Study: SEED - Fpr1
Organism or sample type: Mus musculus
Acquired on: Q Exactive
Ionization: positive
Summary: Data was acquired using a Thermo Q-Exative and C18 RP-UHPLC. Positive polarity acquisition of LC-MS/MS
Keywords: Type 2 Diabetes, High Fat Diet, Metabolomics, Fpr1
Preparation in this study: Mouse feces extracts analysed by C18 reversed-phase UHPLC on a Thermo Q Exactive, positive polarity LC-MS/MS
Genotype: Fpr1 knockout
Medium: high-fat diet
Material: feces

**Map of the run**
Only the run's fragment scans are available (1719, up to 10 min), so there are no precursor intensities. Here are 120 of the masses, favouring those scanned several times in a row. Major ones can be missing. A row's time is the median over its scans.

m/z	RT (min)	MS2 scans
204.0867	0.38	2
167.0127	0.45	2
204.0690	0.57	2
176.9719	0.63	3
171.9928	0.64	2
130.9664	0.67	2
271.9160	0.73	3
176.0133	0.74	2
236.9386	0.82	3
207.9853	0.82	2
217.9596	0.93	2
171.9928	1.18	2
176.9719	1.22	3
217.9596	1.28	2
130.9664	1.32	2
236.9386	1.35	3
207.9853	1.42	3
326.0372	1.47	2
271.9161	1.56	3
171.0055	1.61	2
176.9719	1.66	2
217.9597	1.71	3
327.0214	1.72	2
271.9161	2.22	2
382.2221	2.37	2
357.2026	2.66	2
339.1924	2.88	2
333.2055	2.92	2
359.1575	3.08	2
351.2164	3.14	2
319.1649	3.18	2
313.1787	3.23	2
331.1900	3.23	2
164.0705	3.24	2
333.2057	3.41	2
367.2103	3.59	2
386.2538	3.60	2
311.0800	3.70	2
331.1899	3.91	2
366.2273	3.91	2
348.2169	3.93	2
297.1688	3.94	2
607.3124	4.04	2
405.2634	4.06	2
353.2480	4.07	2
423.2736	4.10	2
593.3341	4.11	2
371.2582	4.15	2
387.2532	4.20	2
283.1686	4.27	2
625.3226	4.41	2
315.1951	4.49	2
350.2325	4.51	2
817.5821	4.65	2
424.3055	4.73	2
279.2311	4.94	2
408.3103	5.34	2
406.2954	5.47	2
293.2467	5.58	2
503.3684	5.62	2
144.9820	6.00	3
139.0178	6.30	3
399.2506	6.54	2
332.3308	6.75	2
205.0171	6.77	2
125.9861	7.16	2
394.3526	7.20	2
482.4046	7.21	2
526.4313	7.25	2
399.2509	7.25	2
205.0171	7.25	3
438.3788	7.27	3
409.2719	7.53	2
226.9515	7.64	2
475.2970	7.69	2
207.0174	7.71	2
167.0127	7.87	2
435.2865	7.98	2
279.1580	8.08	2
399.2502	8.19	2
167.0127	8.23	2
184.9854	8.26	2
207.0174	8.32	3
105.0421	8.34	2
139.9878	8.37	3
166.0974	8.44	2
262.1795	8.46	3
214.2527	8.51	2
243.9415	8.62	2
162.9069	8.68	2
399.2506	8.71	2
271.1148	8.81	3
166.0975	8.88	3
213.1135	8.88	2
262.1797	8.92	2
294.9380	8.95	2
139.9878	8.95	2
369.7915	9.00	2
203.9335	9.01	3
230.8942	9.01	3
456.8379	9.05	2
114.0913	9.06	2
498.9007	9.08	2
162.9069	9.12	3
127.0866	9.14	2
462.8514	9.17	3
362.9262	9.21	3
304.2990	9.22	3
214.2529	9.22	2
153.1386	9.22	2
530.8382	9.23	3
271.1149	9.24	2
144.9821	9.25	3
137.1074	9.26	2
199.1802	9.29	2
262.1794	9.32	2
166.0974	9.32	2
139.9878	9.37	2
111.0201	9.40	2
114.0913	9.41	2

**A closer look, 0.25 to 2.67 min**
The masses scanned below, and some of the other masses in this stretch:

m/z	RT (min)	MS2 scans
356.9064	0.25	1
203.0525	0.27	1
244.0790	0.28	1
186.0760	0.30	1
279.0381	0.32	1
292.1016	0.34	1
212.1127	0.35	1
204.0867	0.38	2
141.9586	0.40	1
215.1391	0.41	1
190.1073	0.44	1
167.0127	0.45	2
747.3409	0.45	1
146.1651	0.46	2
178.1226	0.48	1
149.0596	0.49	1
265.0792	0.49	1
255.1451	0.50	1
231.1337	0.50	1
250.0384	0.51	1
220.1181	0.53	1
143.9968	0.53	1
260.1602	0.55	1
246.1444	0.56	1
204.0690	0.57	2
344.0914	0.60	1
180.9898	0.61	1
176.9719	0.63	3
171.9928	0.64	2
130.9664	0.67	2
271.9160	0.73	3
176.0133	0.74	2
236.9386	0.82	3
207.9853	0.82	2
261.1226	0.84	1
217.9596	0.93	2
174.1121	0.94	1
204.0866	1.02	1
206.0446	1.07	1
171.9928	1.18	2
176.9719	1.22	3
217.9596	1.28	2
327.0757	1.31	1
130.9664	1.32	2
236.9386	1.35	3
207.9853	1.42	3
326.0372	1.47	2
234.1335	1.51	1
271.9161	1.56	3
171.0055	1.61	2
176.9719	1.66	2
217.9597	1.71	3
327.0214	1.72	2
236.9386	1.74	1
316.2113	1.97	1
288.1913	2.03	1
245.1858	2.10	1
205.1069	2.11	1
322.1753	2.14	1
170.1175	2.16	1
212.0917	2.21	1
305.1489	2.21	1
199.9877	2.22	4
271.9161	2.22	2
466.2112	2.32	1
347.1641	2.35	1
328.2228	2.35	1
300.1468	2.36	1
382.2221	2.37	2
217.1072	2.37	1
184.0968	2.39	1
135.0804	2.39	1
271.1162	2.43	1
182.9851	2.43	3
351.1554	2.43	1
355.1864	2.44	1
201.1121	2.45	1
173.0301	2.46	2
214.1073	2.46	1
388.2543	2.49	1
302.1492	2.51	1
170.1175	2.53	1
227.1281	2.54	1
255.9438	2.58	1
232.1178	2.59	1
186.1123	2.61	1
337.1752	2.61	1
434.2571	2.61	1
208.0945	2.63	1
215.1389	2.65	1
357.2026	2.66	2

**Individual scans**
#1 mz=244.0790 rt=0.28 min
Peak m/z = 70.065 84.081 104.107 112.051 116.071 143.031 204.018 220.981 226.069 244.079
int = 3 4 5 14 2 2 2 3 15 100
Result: Likely formula C8H15NO6 ([M+Na]+, ion C8H15NNaO6+). Estimated probability 0.97.
Structure candidates for C8H15NO6 [M+Na]+, most likely first:
  9% C=C(O)NC1C(O)OC(CO)C(O)C1O
  4% N-Acetyl-D-Mannosamine, CC(=O)NC(C=O)C(O)C(O)C(O)CO
  87% something else
Peaks:
  m/z 70.065 C4H8N+
  m/z 84.081 C5H10N+
  m/z 104.107 C5H14NO+
  m/z 116.071 C5H10NO2+
  m/z 143.031 C4H8NaO4+
  m/z 226.069 C8H13NNaO5+ loss of H2O
  m/z 244.079 precursor

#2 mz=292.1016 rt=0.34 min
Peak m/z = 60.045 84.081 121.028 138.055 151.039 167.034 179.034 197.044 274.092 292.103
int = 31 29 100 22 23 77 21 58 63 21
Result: The ion is C11H18NO8+. Estimated probability 1.00.
Peaks:
  m/z 60.045 C2H6NO+
  m/z 84.081 C5H10N+
  m/z 121.028 C7H5O2+
  m/z 138.055 C7H8NO2+
  m/z 151.039 C8H7O3+
  m/z 167.034 C8H7O4+
  m/z 179.034 C9H7O4+
  m/z 197.044 C9H9O5+
  m/z 274.092 C11H16NO7+ loss of H2O
  m/z 292.103 precursor

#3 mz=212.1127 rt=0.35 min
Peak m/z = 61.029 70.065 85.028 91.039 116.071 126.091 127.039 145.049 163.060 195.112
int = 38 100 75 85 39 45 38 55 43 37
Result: The ion is C7H18NO6+. Estimated probability 1.00. Likely class: Organooxygen compounds.
Peaks:
  m/z 61.029 C2H5O2+
  m/z 85.028 C4H5O2+
  m/z 91.039 C3H7O3+
  m/z 127.039 C6H7O3+
  m/z 145.049 C6H9O4+
  m/z 163.060 C6H11O5+

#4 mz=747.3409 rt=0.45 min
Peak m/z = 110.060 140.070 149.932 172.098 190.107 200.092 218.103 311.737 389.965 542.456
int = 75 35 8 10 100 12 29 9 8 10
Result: By mass alone: 140.070 C7H10NO2+, 110.060 C6H8NO+.

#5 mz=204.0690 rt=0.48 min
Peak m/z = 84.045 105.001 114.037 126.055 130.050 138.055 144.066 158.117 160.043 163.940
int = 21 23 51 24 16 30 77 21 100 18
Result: The ion is C8H14NO3S+. Estimated probability 0.91. Likely class: Carboxylic acids and derivatives. A better scan would help confirm this.
Peaks:
  m/z 84.045 C4H6NO+
  m/z 105.001 C3H5O2S+ loss of C5H9NO
  m/z 114.037 C5H8NS+ loss of C3H6O3
  m/z 126.055 C6H8NO2+ loss of C2H6OS
  m/z 130.050 C5H8NO3+ loss of C3H6S
  m/z 138.055 C7H8NO2+
  m/z 144.066 C6H10NO3+ loss of C2H4S
  m/z 160.043 C6H10NO2S+ loss of C2H4O

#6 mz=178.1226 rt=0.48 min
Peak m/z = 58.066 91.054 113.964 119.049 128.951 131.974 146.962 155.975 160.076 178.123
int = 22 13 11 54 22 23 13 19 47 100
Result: Tentative composition C11H16NO+.

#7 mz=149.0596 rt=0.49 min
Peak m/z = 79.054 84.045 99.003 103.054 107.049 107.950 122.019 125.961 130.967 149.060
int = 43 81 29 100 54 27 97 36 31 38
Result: Likely formula C9H8O2 ([M+H]+, ion C9H9O2+). Much of the strong signal is not assigned to this ion.

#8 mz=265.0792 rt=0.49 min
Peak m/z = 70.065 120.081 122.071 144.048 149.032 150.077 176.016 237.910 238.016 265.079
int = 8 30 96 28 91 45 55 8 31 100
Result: The ion is C10H14N2NaO5+.

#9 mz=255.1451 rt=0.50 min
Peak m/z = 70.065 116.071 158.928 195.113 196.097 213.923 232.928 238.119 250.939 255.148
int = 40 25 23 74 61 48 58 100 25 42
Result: Tentative composition C11H19N4O3+. Another ion of the same compound would help confirm this. Estimated probability 0.84.
Peaks:
  m/z 70.065 C4H8N+
  m/z 116.071 C5H10NO2+
  m/z 195.113 C10H15N2O2+ loss of CH4N2O
  m/z 196.097 C10H14NO3+ loss of CH5N3
  m/z 238.119 C11H16N3O3+ loss of NH3
  m/z 255.148 precursor

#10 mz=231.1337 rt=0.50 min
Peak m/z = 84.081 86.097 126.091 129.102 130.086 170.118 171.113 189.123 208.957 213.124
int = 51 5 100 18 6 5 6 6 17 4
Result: Likely N,N'-Diacetyl-lysine, CC(=O)NCCCCC(NC(C)=O)C(=O)O (C10H18N2O4, [M+H]+). Estimated probability 0.75. Likely class: Carboxylic acids and derivatives.
Structure candidates for C10H18N2O4 [M+H]+, most likely first:
  75% N,N'-Diacetyl-lysine, CC(=O)NCCCCC(NC(C)=O)C(=O)O
  25% something else
Peaks:
  m/z 84.081 C5H10N+
  m/z 86.097 C5H12N+
  m/z 126.091 C7H12NO+
  m/z 129.102 C6H13N2O+
  m/z 130.086 C6H12NO2+
  m/z 170.118 C9H16NO2+ loss of CH3NO2
  m/z 171.113 C8H15N2O2+ loss of C2H4O2
  m/z 189.123 C8H17N2O3+ loss of C2H2O
  m/z 213.124 C10H17N2O3+ loss of H2O

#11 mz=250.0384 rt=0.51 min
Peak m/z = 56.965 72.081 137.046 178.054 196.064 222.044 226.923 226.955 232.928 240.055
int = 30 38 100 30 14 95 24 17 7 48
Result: Probably not a sample metabolite as such: calcium adduct ion, CaC10H12NO4+. A better scan would help confirm this. Estimated probability 0.92.

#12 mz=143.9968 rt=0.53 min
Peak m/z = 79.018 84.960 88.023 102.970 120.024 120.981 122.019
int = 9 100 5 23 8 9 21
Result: Likely inorganic or metal-containing ion. A better scan would help confirm this. Estimated probability 0.78.

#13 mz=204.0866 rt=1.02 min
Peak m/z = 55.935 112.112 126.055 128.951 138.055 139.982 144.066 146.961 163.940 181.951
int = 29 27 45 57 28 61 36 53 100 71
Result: Tentative composition C8H14NO5+. Much of the strong signal is not assigned to this ion.

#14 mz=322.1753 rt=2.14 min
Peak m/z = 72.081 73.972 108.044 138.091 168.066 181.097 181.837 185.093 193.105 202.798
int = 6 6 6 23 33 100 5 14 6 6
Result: Tentative formulas, best first: C16H24N3O4+ 0.58. Top candidate: [M+H]+ of C16H23N3O4. Under C16H24N3O4+: peaks explained: 185.093 C8H13N2O3+, 181.097 C9H13N2O2+, 168.066 C8H10NO3+, 138.091 C8H12NO+, 108.044 C6H6NO+, 72.081 C4H10N+.

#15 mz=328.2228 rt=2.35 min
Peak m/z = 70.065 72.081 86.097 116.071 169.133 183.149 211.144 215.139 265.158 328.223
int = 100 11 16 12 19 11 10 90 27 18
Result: Likely formula C16H29N3O4 ([M+H]+, ion C16H30N3O4+). Estimated probability 0.97.
Structure candidates for C16H29N3O4 [M+H]+, most likely first:
  28% Ile-Pro-Val, CCC(C)C(N)C(=O)N1CCCC1C(=O)NC(C(=O)O)C(C)C
  10% Leu-Pro-Val, CC(C)CC(N)C(=O)N1CCCC1C(=O)NC(C(=O)O)C(C)C
  3% CCC(C)C(NC(=O)C1CCCN1C(=O)C(N)C(C)C)C(=O)O
  59% something else
Peaks:
  m/z 70.065 C4H8N+
  m/z 72.081 C4H10N+
  m/z 86.097 C5H12N+
  m/z 116.071 C5H10NO2+
  m/z 169.133 C9H17N2O+
  m/z 183.149 C10H19N2O+
  m/z 211.144 C11H19N2O2+
  m/z 215.139 C10H19N2O3+
  m/z 328.223 precursor

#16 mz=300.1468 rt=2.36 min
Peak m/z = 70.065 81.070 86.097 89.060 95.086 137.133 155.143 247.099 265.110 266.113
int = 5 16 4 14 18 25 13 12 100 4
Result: Tentative composition C11H26NO6S+. Estimated probability 0.73.
Peaks:
  m/z 81.070 C6H9+
  m/z 89.060 C4H9O2+
  m/z 95.086 C7H11+
  m/z 137.133 C10H17+
  m/z 155.143 C10H19O+
  m/z 247.099 C11H19O4S+ loss of 2 H2O + NH3
  m/z 265.110 C11H21O5S+ loss of H2O + NH3

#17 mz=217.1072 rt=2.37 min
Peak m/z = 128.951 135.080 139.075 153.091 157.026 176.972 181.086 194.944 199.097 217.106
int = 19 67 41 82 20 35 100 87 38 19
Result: Tentative composition C10H17O5+. Another ion of the same compound would help confirm this. Estimated probability 0.63.
Peaks:
  m/z 135.080 C9H11O+
  m/z 139.075 C8H11O2+ loss of C2H6O3
  m/z 153.091 C9H13O2+ loss of CH2O2 + H2O
  m/z 181.086 C10H13O3+ loss of 2 H2O
  m/z 199.097 C10H15O4+ loss of H2O
  m/z 217.106 precursor

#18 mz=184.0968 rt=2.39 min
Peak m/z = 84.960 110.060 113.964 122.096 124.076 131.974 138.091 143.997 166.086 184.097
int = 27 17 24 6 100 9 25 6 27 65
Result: Likely formula C9H13NO3 ([M+H]+, ion C9H14NO3+). Estimated probability 0.89.
Structure candidates for C9H13NO3 [M+H]+, most likely first:
  7% CC1(C)OC(=O)C2C(=O)NCCC21
  4% O=C(O)CC12CCCN1C(=O)CC2 (in silico)
  89% something else
Peaks:
  m/z 110.060 C6H8NO+ loss of C3H6O2
  m/z 122.096 C8H12N+ loss of CH2O3
  m/z 124.076 C7H10NO+ loss of C2H4O2
  m/z 138.091 C8H12NO+ loss of CH2O2
  m/z 166.086 C9H12NO2+ loss of H2O
  m/z 184.097 precursor

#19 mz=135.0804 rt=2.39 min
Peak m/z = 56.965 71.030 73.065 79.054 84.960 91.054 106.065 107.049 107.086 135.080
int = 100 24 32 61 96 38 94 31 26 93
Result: The ion is C9H11O+.

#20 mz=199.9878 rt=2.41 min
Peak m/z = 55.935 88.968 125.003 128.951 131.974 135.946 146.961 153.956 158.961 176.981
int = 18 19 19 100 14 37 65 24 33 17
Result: Likely inorganic or metal-containing ion. Estimated probability 0.80.

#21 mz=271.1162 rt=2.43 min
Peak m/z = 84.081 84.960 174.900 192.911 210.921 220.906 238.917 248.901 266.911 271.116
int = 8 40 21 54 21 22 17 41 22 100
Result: Likely inorganic or metal-containing ion. Estimated probability 0.80.

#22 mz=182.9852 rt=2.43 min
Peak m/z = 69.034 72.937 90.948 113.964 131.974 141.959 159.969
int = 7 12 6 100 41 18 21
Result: Likely inorganic or metal-containing ion. Estimated probability 0.80.

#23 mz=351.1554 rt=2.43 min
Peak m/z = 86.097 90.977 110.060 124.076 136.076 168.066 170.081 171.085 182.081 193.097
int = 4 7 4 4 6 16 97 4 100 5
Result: Likely formula C17H22N2O6 ([M+H]+, ion C17H23N2O6+). A better scan would help confirm this. Estimated probability 0.77.
Peaks:
  m/z 86.097 C5H12N+
  m/z 110.060 C6H8NO+
  m/z 124.076 C7H10NO+
  m/z 136.076 C8H10NO+
  m/z 168.066 C8H10NO3+
  m/z 170.081 C8H12NO3+
  m/z 182.081 C9H12NO3+
  m/z 193.097 C10H13N2O2+

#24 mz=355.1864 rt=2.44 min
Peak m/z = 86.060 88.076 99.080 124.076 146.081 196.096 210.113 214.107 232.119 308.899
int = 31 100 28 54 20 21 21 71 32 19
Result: Tentative formulas, best first: C17H27N2O6+ 0.56. Under C17H27N2O6+: fragments: 232.119 C10H18NO5+, 214.107 C10H16NO4+, 210.113 C11H16NO3+, 196.096 C10H14NO3+, 146.081 C6H12NO3+, 124.076 C7H10NO+, 99.080 C6H11O+, 88.076 C4H10NO+, 86.060 C4H8NO+.

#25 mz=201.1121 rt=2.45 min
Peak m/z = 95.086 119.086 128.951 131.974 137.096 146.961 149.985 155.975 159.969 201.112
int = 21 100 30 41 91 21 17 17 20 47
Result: Likely formula C10H16O4 ([M+H]+, ion C10H17O4+). Estimated probability 0.80.
Structure candidates, most likely first:
  7% 2-(cyclohexylmethyl)propanedioic acid, O=C(O)C(CC1CCCCC1)C(=O)O as [M+H]+
  6% Hydroxysebacic acid, O=C(O)CCCCCCC(O)CC(=O)O as [M+H-H2O]+
  87% something else
Peaks:
  m/z 95.086 C7H11+
  m/z 119.086 C9H11+
  m/z 137.096 C9H13O+ loss of CH2O2 + H2O
  m/z 201.112 precursor

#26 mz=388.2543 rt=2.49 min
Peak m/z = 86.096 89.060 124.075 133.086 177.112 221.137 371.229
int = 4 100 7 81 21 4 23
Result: Likely Octaethylene glycol, OCCOCCOCCOCCOCCOCCOCCOCCO (C16H34O9, [M+NH4]+). Estimated probability 0.79. Likely class: Organooxygen compounds.
Structure candidates for C16H34O9 [M+NH4]+, most likely first:
  79% Octaethylene glycol, OCCOCCOCCOCCOCCOCCOCCOCCO
  21% something else
Peaks:
  m/z 89.060 C4H9O2+ (piece *CCOCCO)
  m/z 133.086 C6H13O3+ (piece *CCOCCOCCO)
  m/z 177.112 C8H17O4+ (piece *CCOCCOCCOCCO)
  m/z 371.229 C16H35O9+ loss of NH3

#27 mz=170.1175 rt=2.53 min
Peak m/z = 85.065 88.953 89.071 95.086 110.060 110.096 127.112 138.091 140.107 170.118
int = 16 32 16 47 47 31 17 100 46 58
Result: Likely formula C9H15NO2 ([M+H]+, ion C9H16NO2+). Estimated probability 0.83.
Peaks:
  m/z 85.065 C5H9O+ loss of C4H7NO
  m/z 95.086 C7H11+ loss of C2H5NO2
  m/z 110.060 C6H8NO+ loss of C3H8O
  m/z 110.096 C7H12N+ loss of C2H4O2
  m/z 127.112 C8H15O+ loss of HNCO
  m/z 138.091 C8H12NO+ loss of CH4O
  m/z 140.107 C8H14NO+ loss of CH2O
  m/z 170.118 precursor

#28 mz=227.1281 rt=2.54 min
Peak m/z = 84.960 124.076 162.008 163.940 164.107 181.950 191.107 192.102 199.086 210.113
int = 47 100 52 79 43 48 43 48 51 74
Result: The ion is C12H19O4+. A better scan would help confirm this. Much of the strong signal is not assigned to this ion.

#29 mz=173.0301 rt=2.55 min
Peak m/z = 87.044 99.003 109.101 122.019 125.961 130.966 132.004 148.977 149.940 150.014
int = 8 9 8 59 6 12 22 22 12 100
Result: Likely inorganic or metal-containing ion. A better scan would help confirm this. Estimated probability 0.78.

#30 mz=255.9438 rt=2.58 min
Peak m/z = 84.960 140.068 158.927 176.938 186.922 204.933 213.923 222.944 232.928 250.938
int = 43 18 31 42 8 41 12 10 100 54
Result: Likely inorganic or metal-containing ion. Estimated probability 0.80.

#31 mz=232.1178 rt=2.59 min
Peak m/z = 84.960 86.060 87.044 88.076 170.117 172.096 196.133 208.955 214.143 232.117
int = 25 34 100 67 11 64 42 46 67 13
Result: Tentative composition C10H18NO5+. Estimated probability 0.75.
Structure candidates for C10H17NO5 [M+H]+, most likely first:
  43% 2-[acetyl(2-acetyloxyethyl)amino]ethyl acetate, CC(=O)OCCN(CCOC(C)=O)C(C)=O
  57% something else
Peaks:
  m/z 86.060 C4H8NO+
  m/z 87.044 C4H7O2+
  m/z 88.076 C4H10NO+
  m/z 170.117 C9H16NO2+ loss of CH2O3
  m/z 172.096 C8H14NO3+ loss of C2H4O2
  m/z 232.117 precursor

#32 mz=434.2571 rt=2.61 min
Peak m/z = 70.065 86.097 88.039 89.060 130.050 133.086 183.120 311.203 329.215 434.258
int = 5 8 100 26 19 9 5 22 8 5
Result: Tentative formulas, best first: C21H40NO6S+ 0.76. Top candidate: [M+H]+ of C21H39NO6S. Under C21H40NO6S+: assigned product ions: 329.215 C18H33O3S+, 311.203 C18H31O2S+, 183.120 C11H19S+, 130.050 C5H8NO3+, 88.039 C3H6NO2+, 86.097 C5H12N+, 70.065 C4H8N+.

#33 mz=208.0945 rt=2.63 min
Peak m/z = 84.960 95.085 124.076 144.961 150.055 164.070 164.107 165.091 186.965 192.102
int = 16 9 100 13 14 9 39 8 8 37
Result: The ion is C9H15NNaO3+. Another ion of the same compound would help confirm this.

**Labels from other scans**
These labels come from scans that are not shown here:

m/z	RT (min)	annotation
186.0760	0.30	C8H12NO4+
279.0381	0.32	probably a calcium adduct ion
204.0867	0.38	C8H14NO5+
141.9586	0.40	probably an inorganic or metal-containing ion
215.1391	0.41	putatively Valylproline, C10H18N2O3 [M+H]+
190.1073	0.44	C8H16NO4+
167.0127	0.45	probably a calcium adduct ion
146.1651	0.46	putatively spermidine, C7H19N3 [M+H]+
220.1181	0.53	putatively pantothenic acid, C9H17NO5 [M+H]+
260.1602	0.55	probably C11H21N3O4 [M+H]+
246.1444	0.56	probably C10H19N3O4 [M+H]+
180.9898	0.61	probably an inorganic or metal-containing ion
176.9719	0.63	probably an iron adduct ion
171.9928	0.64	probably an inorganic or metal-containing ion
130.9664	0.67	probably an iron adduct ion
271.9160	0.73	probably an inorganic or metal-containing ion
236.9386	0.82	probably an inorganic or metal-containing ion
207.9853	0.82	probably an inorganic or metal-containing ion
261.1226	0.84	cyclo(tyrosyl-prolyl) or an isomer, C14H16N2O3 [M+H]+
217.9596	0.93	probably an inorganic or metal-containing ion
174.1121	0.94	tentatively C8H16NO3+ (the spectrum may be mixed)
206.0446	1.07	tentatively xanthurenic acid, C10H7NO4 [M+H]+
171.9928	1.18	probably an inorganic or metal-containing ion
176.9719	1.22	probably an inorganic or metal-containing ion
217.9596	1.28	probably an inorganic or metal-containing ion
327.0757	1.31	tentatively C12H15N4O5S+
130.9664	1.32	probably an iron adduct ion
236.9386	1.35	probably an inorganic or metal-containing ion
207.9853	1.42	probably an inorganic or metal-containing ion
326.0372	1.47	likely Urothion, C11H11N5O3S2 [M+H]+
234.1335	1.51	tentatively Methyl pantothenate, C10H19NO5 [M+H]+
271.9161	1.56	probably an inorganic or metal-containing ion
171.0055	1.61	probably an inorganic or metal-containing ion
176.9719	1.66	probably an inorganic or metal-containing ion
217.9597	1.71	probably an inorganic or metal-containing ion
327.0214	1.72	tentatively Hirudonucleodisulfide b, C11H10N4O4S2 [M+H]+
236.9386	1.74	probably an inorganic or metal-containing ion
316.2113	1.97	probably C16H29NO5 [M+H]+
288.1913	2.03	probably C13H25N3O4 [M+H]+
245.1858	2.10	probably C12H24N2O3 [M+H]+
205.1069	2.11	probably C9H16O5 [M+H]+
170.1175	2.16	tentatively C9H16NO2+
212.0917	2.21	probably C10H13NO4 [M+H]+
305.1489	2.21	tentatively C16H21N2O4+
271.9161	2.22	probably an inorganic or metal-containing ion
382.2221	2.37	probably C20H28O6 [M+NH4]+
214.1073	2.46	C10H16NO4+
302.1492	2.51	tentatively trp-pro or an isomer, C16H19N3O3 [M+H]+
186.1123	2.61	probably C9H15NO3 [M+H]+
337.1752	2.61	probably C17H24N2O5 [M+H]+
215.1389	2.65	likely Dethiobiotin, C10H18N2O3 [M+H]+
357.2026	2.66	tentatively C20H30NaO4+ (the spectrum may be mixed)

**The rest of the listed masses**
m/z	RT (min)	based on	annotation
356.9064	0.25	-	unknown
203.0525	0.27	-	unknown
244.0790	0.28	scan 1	probably C8H15NO6 [M+Na]+
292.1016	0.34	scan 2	C11H18NO8+
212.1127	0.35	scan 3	C7H18NO6+
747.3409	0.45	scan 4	unknown
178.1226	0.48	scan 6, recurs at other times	tentatively C11H16NO+ (perhaps background, or a peak's tail)
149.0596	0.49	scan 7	probably C9H8O2 [M+H]+ (the spectrum may be mixed)
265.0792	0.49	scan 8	probably C10H14N2NaO5+
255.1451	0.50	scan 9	tentatively C11H19N4O3+
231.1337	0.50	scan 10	likely N,N'-Diacetyl-lysine, C10H18N2O4 [M+H]+
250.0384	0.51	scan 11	probably a calcium adduct ion
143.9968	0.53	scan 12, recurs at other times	probably an inorganic or metal-containing ion (perhaps background, or a peak's tail)
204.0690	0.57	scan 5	probably C8H14NO3S+
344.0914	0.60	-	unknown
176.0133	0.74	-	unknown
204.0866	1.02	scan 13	tentatively C8H14NO5+ (the spectrum may be mixed)
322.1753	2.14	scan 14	unknown
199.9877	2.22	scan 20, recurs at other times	probably an inorganic or metal-containing ion (perhaps background, or a peak's tail)
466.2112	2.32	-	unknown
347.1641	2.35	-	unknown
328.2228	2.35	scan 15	probably C16H29N3O4 [M+H]+
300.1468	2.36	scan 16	tentatively C11H26NO6S+
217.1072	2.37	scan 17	tentatively C10H17O5+
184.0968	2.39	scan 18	probably C9H13NO3 [M+H]+
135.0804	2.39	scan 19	probably C9H11O+
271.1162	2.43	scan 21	probably an inorganic or metal-containing ion
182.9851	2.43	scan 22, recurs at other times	probably an inorganic or metal-containing ion (perhaps background, or a peak's tail)
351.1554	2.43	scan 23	probably C17H22N2O6 [M+H]+
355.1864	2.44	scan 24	unknown
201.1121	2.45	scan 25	probably C10H16O4 [M+H]+
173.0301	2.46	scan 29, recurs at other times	probably an inorganic or metal-containing ion (perhaps background, or a peak's tail)
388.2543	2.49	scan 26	likely Octaethylene glycol, C16H34O9 [M+NH4]+, usually a lab contaminant
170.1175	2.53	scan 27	probably C9H15NO2 [M+H]+
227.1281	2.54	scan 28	probably C12H19O4+ (the spectrum may be mixed)
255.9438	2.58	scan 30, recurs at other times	probably an inorganic or metal-containing ion (perhaps background, or a peak's tail)
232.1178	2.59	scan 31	tentatively C10H18NO5+
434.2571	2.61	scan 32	unknown
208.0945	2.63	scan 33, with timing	probably [M+Na]+ of the molecule that gives 186.1123 (C9H15NO3)

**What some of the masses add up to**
- At 2.61 min, 2 masses probably come from one molecule, C9H15NO3: 186.1123 [M+H]+ and 208.0945 [M+Na]+.